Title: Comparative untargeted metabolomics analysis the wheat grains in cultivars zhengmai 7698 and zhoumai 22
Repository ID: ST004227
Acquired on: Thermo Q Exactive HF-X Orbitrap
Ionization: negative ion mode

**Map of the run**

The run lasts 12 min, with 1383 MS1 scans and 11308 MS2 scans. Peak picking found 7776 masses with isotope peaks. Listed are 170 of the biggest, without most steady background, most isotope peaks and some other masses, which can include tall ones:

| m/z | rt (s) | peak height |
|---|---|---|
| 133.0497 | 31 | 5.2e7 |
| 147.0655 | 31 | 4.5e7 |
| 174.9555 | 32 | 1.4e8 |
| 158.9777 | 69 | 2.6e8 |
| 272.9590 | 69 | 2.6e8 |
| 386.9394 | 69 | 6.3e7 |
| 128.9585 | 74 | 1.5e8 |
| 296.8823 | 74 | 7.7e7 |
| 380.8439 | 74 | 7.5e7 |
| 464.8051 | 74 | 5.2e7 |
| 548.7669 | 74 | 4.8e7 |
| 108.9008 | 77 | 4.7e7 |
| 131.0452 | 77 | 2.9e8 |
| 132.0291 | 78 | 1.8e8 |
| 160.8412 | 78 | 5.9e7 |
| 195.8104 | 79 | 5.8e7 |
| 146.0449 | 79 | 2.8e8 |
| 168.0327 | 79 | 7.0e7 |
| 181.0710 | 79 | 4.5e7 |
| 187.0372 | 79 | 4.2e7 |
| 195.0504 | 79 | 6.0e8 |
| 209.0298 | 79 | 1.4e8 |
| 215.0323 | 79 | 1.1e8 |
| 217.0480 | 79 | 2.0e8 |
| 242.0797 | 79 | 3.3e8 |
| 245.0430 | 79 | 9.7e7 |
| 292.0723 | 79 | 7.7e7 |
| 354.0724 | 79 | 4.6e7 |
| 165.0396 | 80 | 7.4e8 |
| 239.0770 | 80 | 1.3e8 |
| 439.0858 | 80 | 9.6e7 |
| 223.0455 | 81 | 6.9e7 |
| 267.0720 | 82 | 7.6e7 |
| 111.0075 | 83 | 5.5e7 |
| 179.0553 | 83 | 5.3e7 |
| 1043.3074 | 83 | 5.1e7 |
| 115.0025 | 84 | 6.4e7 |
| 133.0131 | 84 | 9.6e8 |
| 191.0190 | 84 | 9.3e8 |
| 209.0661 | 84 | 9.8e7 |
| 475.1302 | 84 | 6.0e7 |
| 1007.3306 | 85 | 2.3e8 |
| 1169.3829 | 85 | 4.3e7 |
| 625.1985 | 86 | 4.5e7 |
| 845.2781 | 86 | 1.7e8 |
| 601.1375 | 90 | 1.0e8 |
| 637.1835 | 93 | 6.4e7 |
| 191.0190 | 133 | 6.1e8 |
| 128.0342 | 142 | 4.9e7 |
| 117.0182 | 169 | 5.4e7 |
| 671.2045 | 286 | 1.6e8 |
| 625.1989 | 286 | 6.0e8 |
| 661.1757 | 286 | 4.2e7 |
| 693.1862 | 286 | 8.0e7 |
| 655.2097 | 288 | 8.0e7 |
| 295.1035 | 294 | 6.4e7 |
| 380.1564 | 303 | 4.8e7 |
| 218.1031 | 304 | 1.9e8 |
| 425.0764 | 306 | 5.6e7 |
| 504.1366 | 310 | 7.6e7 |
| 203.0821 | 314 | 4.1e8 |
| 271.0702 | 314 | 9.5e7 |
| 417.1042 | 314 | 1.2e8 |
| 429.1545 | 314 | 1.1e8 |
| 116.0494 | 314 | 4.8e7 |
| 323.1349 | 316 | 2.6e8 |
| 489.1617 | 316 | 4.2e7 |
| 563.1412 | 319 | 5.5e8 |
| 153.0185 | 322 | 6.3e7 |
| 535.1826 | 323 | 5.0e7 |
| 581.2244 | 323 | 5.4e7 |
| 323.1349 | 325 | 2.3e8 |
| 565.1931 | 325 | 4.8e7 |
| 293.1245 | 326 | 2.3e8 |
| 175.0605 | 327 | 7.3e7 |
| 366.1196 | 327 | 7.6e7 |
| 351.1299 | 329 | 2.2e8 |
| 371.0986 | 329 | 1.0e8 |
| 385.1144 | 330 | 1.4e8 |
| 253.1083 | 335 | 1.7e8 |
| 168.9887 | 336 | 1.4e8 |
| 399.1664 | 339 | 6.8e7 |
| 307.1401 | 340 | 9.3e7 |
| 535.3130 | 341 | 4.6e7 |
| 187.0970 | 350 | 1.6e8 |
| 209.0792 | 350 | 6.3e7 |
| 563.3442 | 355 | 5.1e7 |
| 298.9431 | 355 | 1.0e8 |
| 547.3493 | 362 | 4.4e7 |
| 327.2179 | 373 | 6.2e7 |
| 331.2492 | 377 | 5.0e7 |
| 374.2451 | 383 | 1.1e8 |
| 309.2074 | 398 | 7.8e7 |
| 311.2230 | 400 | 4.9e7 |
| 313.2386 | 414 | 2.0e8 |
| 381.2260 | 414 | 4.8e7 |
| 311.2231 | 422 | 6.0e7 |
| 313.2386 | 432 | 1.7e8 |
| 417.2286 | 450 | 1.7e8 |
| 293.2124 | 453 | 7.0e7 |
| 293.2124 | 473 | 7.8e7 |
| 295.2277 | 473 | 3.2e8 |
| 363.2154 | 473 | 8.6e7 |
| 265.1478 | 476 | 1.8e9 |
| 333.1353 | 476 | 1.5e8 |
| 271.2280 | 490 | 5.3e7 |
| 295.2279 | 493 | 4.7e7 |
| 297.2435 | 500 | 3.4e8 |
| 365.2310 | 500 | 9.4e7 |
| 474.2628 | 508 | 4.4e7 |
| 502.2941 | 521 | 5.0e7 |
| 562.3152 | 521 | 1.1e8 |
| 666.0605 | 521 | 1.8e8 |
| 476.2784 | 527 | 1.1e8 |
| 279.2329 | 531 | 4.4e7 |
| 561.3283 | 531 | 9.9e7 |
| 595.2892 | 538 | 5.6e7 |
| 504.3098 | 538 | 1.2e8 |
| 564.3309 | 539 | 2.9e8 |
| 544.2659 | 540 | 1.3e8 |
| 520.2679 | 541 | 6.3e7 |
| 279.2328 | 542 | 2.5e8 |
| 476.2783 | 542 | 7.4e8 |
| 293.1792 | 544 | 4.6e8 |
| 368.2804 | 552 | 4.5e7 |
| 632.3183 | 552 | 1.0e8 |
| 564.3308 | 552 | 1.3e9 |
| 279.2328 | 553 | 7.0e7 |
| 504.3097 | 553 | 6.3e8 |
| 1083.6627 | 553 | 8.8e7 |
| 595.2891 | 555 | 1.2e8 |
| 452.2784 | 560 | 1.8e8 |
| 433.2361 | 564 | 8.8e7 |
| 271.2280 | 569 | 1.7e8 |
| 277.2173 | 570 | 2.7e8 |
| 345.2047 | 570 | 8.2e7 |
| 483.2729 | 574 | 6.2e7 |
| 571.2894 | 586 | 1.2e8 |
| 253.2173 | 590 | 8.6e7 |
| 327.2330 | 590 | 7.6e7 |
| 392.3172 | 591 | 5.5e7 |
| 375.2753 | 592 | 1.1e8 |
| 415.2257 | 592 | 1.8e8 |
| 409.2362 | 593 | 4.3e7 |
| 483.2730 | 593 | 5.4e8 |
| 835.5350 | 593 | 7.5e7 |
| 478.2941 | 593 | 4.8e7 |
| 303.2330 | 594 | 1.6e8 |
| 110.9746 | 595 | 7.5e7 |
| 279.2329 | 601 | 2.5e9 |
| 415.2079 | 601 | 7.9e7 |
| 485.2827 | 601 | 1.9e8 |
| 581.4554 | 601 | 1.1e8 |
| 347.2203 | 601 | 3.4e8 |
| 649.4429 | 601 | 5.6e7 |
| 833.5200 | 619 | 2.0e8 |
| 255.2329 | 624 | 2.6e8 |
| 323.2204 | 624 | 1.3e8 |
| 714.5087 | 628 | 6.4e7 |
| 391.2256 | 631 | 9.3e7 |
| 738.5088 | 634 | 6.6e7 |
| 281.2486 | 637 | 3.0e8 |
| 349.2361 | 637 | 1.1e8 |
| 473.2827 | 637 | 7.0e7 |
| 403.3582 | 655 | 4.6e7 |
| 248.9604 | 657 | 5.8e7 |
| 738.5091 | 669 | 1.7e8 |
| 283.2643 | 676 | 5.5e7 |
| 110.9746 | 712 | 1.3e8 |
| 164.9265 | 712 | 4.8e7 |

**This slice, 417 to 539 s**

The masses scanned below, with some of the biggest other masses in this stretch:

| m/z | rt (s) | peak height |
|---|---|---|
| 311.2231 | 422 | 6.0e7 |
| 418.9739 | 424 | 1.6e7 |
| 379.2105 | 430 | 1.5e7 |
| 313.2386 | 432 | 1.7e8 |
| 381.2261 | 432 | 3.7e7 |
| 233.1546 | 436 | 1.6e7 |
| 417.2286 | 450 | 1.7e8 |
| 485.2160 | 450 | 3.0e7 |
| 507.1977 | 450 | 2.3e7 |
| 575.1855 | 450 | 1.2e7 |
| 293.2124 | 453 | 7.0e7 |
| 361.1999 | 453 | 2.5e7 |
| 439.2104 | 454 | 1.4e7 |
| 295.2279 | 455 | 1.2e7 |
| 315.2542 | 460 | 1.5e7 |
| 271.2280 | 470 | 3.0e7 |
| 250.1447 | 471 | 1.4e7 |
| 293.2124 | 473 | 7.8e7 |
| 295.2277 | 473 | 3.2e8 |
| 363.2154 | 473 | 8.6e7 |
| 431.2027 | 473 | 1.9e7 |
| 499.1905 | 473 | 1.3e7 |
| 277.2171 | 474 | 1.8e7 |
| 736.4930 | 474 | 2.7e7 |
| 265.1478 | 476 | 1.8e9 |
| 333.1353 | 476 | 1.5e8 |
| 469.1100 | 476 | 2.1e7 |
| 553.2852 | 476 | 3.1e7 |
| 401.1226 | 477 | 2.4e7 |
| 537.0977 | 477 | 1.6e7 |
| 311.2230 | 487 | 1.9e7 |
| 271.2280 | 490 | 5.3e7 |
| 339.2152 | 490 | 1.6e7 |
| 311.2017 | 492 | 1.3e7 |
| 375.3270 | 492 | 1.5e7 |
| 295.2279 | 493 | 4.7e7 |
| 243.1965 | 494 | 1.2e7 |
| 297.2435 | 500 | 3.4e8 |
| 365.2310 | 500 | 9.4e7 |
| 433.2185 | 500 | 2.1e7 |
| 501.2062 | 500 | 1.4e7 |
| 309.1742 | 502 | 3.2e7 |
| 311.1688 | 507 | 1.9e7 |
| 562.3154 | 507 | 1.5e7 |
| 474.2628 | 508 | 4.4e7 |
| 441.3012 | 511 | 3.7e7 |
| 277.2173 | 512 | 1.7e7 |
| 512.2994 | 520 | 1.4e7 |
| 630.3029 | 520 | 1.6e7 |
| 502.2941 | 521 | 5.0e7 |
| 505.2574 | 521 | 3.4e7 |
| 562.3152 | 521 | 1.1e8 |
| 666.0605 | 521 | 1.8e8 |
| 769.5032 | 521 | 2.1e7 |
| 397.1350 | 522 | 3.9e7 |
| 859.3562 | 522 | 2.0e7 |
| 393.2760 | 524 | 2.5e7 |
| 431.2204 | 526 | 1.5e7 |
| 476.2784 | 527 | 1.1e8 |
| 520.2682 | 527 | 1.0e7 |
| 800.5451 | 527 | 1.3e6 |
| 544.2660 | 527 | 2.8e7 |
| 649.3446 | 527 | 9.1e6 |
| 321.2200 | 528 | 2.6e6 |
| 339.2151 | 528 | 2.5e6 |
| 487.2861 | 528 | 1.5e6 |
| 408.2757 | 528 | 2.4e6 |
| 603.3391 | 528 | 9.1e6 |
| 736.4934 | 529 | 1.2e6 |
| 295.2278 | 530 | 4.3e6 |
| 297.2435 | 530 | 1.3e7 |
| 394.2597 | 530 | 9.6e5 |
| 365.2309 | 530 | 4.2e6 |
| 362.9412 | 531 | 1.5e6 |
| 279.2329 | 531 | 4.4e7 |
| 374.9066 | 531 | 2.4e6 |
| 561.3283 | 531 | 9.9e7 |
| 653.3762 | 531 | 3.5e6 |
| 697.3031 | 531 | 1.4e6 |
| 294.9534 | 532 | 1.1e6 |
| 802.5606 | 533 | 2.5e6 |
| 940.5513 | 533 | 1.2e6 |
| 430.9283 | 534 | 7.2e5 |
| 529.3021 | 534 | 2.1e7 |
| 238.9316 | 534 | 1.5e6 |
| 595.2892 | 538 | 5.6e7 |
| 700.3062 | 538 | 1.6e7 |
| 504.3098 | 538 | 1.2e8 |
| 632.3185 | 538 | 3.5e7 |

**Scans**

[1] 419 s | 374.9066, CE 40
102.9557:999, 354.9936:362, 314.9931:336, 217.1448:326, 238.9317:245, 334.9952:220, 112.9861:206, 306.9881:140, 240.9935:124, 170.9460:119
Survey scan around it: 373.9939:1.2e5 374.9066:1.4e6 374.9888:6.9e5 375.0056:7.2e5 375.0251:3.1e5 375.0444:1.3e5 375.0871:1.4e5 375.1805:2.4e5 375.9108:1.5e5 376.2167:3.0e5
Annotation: Probably not a sample metabolite as such: salt cluster ion, C5H5O10ClNa5-. The spectrum may be mixed.

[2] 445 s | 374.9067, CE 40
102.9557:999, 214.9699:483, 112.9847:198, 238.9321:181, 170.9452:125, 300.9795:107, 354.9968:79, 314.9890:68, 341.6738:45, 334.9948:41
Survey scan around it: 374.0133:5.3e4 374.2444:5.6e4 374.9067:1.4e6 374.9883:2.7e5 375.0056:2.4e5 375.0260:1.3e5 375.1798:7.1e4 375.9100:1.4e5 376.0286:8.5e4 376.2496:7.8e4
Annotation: Probably not a sample metabolite as such: salt cluster ion, C5H5O10ClNa5-. This scan alone may not settle the call.

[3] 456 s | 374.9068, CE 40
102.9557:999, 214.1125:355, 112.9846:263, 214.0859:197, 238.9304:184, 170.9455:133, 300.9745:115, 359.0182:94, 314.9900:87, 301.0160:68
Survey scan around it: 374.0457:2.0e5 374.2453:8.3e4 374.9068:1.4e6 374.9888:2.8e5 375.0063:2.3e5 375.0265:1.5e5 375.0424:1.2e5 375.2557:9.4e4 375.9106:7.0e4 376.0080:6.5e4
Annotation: Probably not a sample metabolite as such: salt cluster ion, C5H5O10ClNa5-.

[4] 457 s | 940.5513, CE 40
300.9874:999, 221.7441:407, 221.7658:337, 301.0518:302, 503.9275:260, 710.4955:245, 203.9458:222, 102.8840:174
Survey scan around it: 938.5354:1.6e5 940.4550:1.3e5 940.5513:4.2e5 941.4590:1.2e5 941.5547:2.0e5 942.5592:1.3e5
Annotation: Tentative composition C47H82F3NO12P-. This ion alone may not settle the call.
Peak formulas, by exact mass: 300.9874: C12H5F3O4P-

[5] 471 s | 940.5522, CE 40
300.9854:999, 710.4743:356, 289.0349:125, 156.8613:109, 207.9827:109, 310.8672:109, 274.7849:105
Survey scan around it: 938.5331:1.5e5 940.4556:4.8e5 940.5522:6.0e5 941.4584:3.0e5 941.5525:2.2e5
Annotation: Tentative composition C47H82F3NO12P-. This ion alone may not settle the call.

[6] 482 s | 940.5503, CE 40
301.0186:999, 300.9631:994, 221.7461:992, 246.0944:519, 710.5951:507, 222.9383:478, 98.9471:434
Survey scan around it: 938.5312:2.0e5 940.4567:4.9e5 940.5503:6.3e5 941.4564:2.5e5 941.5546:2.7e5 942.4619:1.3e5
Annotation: Tentative composition C47H82F3NO12P-. This ion alone may not settle the call.

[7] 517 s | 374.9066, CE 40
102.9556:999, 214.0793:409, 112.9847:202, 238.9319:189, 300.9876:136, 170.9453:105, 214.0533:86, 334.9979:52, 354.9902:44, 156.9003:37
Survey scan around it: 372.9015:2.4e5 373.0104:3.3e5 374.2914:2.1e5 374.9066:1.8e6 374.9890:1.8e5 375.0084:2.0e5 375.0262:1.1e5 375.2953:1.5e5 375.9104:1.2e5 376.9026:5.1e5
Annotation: Probably not a sample metabolite as such: salt cluster ion, C5H5O10ClNa5-. This scan alone may not settle the call.

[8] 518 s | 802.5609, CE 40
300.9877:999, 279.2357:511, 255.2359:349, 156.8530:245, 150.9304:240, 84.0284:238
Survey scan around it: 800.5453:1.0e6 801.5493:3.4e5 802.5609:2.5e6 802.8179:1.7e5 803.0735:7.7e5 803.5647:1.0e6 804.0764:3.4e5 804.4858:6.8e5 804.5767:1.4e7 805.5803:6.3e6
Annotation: Ion formula C43H81NO10P-; adduct and structure open.

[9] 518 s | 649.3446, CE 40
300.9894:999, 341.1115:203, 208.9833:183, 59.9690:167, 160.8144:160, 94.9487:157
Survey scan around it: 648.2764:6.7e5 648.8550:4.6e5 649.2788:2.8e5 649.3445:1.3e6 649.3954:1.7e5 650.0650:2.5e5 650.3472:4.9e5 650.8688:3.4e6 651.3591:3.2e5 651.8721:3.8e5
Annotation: Tentative composition C31H53O14-. This scan alone may not settle the call. Some main peaks are unassigned, so the spectrum may be mixed.

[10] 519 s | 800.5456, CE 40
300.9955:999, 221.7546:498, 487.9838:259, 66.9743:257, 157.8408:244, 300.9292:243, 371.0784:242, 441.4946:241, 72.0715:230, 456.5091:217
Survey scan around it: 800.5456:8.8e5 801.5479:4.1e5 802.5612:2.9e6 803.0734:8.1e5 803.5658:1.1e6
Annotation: Tentative composition C43H79NO10P-.

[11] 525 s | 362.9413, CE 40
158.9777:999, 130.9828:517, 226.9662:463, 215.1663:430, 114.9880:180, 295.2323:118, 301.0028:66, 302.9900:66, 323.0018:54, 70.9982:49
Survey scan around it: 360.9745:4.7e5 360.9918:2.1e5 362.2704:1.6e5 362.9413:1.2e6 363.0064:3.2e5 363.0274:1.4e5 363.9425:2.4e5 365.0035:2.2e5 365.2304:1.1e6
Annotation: Reads as inorganic or metal-containing ion.

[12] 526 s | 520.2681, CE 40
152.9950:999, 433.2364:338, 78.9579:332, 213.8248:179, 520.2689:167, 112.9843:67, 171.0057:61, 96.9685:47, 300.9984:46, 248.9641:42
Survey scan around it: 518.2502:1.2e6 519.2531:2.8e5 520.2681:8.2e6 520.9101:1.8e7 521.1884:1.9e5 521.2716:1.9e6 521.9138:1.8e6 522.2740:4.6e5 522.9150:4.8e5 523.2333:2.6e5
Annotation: C24H43NO9P-; most likely C24H44NO9P as [M-H]-. No structure assigned. Likely class: Glycerophospholipids.
Peak formulas, by exact mass: 78.9579: O3P-; 96.9685: H2O4P-; 152.9950: C3H6O5P-; 171.0057: C3H8O6P-; 520.2689: C24H43NO9P- (precursor)

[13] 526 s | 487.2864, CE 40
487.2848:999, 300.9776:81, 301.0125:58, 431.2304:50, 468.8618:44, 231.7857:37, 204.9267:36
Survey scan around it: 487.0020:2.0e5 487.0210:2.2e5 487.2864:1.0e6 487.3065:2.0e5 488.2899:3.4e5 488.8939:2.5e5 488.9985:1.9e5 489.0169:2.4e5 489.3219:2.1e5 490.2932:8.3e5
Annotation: Tentative composition C22H45O9S-. The selected precursor is its M+2 isotope peak.

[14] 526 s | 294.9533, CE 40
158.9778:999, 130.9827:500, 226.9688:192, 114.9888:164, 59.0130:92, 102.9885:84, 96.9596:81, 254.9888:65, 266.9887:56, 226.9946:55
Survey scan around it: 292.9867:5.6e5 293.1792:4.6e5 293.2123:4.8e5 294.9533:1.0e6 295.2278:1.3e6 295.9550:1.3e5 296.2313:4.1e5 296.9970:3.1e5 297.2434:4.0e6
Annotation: Reads as inorganic or metal-containing ion. The spectrum may be mixed.

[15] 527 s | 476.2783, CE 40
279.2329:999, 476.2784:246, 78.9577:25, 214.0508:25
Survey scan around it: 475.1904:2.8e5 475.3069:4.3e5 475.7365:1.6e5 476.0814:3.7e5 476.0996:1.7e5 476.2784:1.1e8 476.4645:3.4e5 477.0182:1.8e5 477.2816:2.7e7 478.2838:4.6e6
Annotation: lysophosphatidylethanolamine; LPE 18:2; C23H44NO7P; [M-H]-.

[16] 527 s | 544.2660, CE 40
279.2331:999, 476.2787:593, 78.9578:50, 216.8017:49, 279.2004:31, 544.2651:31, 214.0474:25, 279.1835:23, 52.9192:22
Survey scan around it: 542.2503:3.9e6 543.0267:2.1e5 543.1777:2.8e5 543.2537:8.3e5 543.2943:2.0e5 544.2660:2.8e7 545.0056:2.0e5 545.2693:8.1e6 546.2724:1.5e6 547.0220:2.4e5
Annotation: Appears at about the same time as scan 15, and together they fit one molecule, C23H44NO7P, as [M-H]- there and [M-H+HCOONa]- here. So this ion is probably C24H44NNaO9P-.

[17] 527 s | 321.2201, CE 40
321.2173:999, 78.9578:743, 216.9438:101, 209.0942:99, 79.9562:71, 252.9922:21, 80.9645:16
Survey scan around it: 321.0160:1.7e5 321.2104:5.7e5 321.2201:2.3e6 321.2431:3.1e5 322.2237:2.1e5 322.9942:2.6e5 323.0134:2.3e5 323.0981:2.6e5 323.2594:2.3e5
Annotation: C16H34O4P-; most likely C16H35O4P as [M-H]-. No structure assigned. Likely class: Organic phosphoric acids and derivatives.
Structure candidates for C16H35O4P [M-H]-, most likely first: 29% Bis(2-ethylhexyl) phosphate, CCCCC(CC)COP(=O)(O)OCC(CC)CCCC; 10% dioctyl hydrogen phosphate, CCCCCCCCOP(=O)(O)OCCCCCCCC; 6% bis(6-methylheptyl) hydrogen phosphate, CC(C)CCCCCOP(=O)(O)OCCCCCC(C)C; 5% dioctan-4-yl hydrogen phosphate, CCCCC(CCC)OP(=O)(O)OC(CCC)CCCC; 3% bis(3-ethylhexyl) hydrogen phosphate, CCCC(CC)CCOP(=O)(O)OCCC(CC)CCC; 47% none of these
Peak formulas, by exact mass: 78.9578: O3P-; 209.0942: C8H18O4P-; 321.2173: C16H34O4P- (precursor)

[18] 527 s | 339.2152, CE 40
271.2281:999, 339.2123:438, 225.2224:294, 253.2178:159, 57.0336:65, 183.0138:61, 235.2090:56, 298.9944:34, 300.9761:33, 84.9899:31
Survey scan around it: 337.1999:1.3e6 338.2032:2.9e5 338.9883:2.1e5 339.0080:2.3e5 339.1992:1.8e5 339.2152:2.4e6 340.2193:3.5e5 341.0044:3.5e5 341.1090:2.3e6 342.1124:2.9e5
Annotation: Tentative composition C17H32NaO5-. This ion alone may not settle the call.

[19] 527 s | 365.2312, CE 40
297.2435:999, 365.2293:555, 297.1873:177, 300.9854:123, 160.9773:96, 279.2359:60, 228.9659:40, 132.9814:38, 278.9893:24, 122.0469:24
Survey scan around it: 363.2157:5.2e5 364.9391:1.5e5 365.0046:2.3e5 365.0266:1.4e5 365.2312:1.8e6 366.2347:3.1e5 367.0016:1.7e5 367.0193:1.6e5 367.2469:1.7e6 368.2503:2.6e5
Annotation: Ion formula C19H34NaO5-; adduct and structure open. This ion alone may not settle the call.

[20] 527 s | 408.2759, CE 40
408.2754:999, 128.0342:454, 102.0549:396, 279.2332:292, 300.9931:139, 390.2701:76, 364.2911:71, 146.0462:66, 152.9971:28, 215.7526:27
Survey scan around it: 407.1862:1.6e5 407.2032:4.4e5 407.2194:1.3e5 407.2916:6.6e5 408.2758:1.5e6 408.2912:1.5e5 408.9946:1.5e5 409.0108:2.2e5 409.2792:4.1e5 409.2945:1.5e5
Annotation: Ion formula C23H38NO5-; adduct and structure open. Likely class: Carboxylic acids and derivatives.
Peak formulas, by exact mass: 102.0549: C4H8NO2-; 128.0342: C5H6NO3-; 408.2754: C23H38NO5- (precursor)

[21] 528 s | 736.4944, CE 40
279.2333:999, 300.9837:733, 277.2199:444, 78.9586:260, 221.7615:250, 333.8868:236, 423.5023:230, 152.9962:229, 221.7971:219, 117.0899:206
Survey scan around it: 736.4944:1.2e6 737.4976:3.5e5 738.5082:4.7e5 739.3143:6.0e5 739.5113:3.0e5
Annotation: Tentative composition C41H71NO8P-.

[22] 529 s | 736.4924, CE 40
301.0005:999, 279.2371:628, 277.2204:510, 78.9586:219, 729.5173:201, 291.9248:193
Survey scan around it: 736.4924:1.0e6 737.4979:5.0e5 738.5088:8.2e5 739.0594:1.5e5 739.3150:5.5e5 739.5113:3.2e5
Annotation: Ion formula C41H71NO8P-; adduct and structure open. Some main peaks are unassigned, so the spectrum may be mixed.

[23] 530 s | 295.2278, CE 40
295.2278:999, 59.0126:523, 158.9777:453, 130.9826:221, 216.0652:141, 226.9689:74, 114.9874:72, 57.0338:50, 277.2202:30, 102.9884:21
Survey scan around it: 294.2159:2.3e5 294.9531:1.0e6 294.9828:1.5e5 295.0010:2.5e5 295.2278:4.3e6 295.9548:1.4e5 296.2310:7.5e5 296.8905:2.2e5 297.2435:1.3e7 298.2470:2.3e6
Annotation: Tentative composition C18H31O3-.

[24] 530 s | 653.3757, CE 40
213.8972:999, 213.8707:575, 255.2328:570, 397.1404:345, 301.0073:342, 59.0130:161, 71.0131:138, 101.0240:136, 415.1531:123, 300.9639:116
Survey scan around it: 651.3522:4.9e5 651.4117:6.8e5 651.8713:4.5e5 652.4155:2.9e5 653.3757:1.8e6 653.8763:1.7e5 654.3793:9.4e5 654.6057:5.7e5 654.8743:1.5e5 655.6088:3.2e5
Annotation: Tentative composition C31H57O14-. Some main peaks are unassigned, so the spectrum may be mixed.

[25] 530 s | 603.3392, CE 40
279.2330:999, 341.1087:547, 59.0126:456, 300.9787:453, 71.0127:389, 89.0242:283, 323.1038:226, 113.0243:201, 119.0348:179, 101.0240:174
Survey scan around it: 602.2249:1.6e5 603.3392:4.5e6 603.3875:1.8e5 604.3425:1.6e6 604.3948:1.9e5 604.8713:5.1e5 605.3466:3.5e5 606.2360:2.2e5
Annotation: Tentative composition C30H51O12-. This ion alone may not settle the call.

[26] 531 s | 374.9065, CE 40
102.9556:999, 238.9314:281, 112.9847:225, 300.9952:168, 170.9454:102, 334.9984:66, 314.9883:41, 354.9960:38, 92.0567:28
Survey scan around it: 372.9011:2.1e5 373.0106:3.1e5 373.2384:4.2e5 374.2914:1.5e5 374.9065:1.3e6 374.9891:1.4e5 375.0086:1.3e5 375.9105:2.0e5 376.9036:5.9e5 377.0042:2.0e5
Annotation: Probably not a sample metabolite as such: salt cluster ion, C5H5O10ClNa5-. This scan alone may not settle the call.

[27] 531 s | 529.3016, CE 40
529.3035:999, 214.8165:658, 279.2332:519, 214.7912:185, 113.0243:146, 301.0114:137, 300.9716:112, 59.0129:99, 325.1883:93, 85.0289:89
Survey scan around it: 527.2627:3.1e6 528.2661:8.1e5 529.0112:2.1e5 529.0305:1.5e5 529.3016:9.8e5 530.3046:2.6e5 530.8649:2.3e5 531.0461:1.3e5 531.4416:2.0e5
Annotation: Unassigned.

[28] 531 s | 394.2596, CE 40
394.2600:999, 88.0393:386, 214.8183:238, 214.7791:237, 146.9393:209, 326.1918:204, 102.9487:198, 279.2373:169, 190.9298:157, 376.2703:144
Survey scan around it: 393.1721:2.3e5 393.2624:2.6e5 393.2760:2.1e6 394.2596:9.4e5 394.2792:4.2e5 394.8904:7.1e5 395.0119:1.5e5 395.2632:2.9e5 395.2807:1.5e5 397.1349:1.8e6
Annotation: No confident match or formula. The spectrum may be mixed.

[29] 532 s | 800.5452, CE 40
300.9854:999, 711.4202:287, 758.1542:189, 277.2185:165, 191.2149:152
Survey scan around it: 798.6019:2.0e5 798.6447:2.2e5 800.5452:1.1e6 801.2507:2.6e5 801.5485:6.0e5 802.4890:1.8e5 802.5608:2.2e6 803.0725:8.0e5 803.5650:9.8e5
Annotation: Tentative composition C43H79NO10P-.

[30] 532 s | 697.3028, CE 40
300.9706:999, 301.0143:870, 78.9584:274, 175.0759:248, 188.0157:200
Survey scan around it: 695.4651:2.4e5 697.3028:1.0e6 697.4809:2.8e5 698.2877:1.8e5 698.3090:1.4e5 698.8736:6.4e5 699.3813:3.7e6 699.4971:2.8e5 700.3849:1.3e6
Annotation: No confident match or formula.

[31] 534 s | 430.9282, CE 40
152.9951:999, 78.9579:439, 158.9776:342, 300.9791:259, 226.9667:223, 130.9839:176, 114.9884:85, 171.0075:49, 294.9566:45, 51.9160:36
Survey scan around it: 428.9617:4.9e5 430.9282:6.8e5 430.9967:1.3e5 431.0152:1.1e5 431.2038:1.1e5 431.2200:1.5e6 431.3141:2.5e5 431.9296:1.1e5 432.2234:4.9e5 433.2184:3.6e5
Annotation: Reads as inorganic or metal-containing ion. The spectrum may be mixed.

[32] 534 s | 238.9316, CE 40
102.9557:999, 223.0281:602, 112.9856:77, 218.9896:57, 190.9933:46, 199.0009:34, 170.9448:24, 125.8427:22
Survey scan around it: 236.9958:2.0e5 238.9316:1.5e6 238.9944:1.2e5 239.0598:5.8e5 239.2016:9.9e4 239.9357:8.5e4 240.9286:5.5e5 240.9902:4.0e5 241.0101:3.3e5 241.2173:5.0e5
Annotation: Probably not a sample metabolite as such: salt cluster ion, C3H3O6ClNa3-.

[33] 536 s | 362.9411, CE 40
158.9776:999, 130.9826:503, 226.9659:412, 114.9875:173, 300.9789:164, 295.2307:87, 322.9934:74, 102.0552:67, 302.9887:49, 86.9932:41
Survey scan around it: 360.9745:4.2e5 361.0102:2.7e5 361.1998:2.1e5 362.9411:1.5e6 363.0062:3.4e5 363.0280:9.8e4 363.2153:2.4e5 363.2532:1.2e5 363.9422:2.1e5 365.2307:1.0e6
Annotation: Reads as inorganic or metal-containing ion.

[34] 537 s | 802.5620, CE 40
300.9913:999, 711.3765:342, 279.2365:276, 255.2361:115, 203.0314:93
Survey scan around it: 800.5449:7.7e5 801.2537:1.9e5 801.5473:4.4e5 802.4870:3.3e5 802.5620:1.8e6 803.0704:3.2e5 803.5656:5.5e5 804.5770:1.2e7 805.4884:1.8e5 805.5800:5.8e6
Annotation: Tentative composition C43H81NO10P-.

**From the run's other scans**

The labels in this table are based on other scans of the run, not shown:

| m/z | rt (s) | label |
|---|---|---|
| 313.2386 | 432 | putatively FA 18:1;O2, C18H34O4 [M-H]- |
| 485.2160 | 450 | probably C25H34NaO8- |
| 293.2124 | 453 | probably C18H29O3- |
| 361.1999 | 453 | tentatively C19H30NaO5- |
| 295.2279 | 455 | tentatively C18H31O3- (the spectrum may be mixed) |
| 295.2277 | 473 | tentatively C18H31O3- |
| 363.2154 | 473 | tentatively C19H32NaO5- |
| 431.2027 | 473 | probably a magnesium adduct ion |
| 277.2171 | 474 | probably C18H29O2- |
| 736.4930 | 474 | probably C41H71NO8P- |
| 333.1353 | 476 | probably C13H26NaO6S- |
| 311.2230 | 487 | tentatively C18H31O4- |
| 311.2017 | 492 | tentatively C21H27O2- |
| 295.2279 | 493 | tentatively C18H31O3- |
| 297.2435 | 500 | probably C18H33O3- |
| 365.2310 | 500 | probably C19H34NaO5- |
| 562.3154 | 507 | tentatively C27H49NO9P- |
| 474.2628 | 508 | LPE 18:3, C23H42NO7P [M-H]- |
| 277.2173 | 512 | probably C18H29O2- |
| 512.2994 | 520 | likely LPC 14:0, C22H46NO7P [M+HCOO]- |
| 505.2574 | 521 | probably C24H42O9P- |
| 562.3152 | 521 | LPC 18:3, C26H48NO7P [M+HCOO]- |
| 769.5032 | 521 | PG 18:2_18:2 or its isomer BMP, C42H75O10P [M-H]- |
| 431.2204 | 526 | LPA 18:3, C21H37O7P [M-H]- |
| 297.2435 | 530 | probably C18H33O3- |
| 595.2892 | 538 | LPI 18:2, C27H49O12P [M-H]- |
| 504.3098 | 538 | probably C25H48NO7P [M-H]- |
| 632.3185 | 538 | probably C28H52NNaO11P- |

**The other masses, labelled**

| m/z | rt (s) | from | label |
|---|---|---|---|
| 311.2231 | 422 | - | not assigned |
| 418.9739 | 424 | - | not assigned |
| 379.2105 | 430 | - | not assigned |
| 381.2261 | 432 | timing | probably [M-H+HCOONa]- of the molecule that gives 313.2386 (putatively FA 18:1;O2) |
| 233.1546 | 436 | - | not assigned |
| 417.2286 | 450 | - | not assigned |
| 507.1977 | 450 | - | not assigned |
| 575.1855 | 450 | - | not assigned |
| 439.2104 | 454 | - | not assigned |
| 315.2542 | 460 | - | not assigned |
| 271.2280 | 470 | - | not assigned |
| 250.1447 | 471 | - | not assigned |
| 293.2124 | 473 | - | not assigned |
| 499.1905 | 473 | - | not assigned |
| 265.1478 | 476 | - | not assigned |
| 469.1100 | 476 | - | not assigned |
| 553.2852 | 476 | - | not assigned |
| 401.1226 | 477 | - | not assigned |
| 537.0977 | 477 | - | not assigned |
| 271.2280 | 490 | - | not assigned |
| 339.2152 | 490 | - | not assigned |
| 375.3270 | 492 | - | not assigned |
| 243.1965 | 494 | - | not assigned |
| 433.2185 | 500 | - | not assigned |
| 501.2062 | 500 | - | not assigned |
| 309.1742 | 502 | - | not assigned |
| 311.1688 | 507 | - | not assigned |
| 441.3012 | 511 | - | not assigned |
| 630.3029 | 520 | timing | probably [M+HCOO+HCOONa]- of the molecule that gives 562.3152 (LPC 18:3) |
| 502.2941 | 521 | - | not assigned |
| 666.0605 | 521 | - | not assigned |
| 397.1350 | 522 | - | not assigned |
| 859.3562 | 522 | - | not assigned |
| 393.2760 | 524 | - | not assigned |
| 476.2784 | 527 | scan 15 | LPE 18:2, C23H44NO7P [M-H]- |
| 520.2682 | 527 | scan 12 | probably C24H44NO9P [M-H]- |
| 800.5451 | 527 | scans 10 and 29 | tentatively C43H79NO10P- |
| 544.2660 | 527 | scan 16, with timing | probably [M-H+HCOONa]- of the molecule that gives 476.2784 (LPE 18:2) |
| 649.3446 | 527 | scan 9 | tentatively C31H53O14- (the spectrum may be mixed) |
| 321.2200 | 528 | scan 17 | probably C16H35O4P [M-H]- |
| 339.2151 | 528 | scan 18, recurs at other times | tentatively C17H32NaO5- (perhaps background, or a peak's tail) |
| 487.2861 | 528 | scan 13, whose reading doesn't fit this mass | not assigned |
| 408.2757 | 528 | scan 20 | C23H38NO5- |
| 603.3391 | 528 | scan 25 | tentatively C30H51O12- |
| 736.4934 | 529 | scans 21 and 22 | tentatively C41H71NO8P- |
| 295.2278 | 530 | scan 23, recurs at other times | tentatively C18H31O3- (perhaps background, or a peak's tail) |
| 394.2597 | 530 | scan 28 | not assigned |
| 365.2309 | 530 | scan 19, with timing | probably [M-H+HCOONa]- of the molecule that gives 297.2435 (C18H34O3) |
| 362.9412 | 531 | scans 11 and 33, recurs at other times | probably an inorganic or metal-containing ion (perhaps background, or a peak's tail) |
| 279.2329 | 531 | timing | probably [M-H-H2O]- of the molecule that gives 297.2435 (C18H34O3) |
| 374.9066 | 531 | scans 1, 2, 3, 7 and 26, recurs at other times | probably a salt cluster ion (perhaps background, or a peak's tail) |
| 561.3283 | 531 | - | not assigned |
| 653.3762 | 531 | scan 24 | tentatively C31H57O14- (the spectrum may be mixed) |
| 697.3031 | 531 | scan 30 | not assigned |
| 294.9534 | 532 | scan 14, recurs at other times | probably an inorganic or metal-containing ion (perhaps background, or a peak's tail) |
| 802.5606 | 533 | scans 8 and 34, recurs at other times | probably C43H81NO10P- (perhaps background, or a peak's tail) |
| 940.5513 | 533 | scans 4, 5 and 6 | tentatively C47H82F3NO12P- |
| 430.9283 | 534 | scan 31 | probably an inorganic or metal-containing ion |
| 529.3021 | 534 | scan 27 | not assigned |
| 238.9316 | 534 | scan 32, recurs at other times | probably a salt cluster ion (perhaps background, or a peak's tail) |
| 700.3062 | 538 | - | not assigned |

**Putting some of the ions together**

- At 432 s, 2 masses probably come from one molecule, putatively FA 18:1;O2 (C18H34O4): 313.2386 [M-H]- and 381.2261 [M-H+HCOONa]-.
- At 521 s, 2 masses probably come from one molecule, LPC 18:3 (C26H48NO7P): 562.3152 [M+HCOO]- and 630.3029 [M+HCOO+HCOONa]-.
- At 527 s, 2 masses probably come from one molecule, LPE 18:2 (C23H44NO7P): 476.2784 [M-H]- and 544.2660 [M-H+HCOONa]-.
- At 530 s, 3 masses probably come from one molecule, C18H34O3: 297.2435 [M-H]-, 365.2309 [M-H+HCOONa]- and 279.2329 [M-H-H2O]-.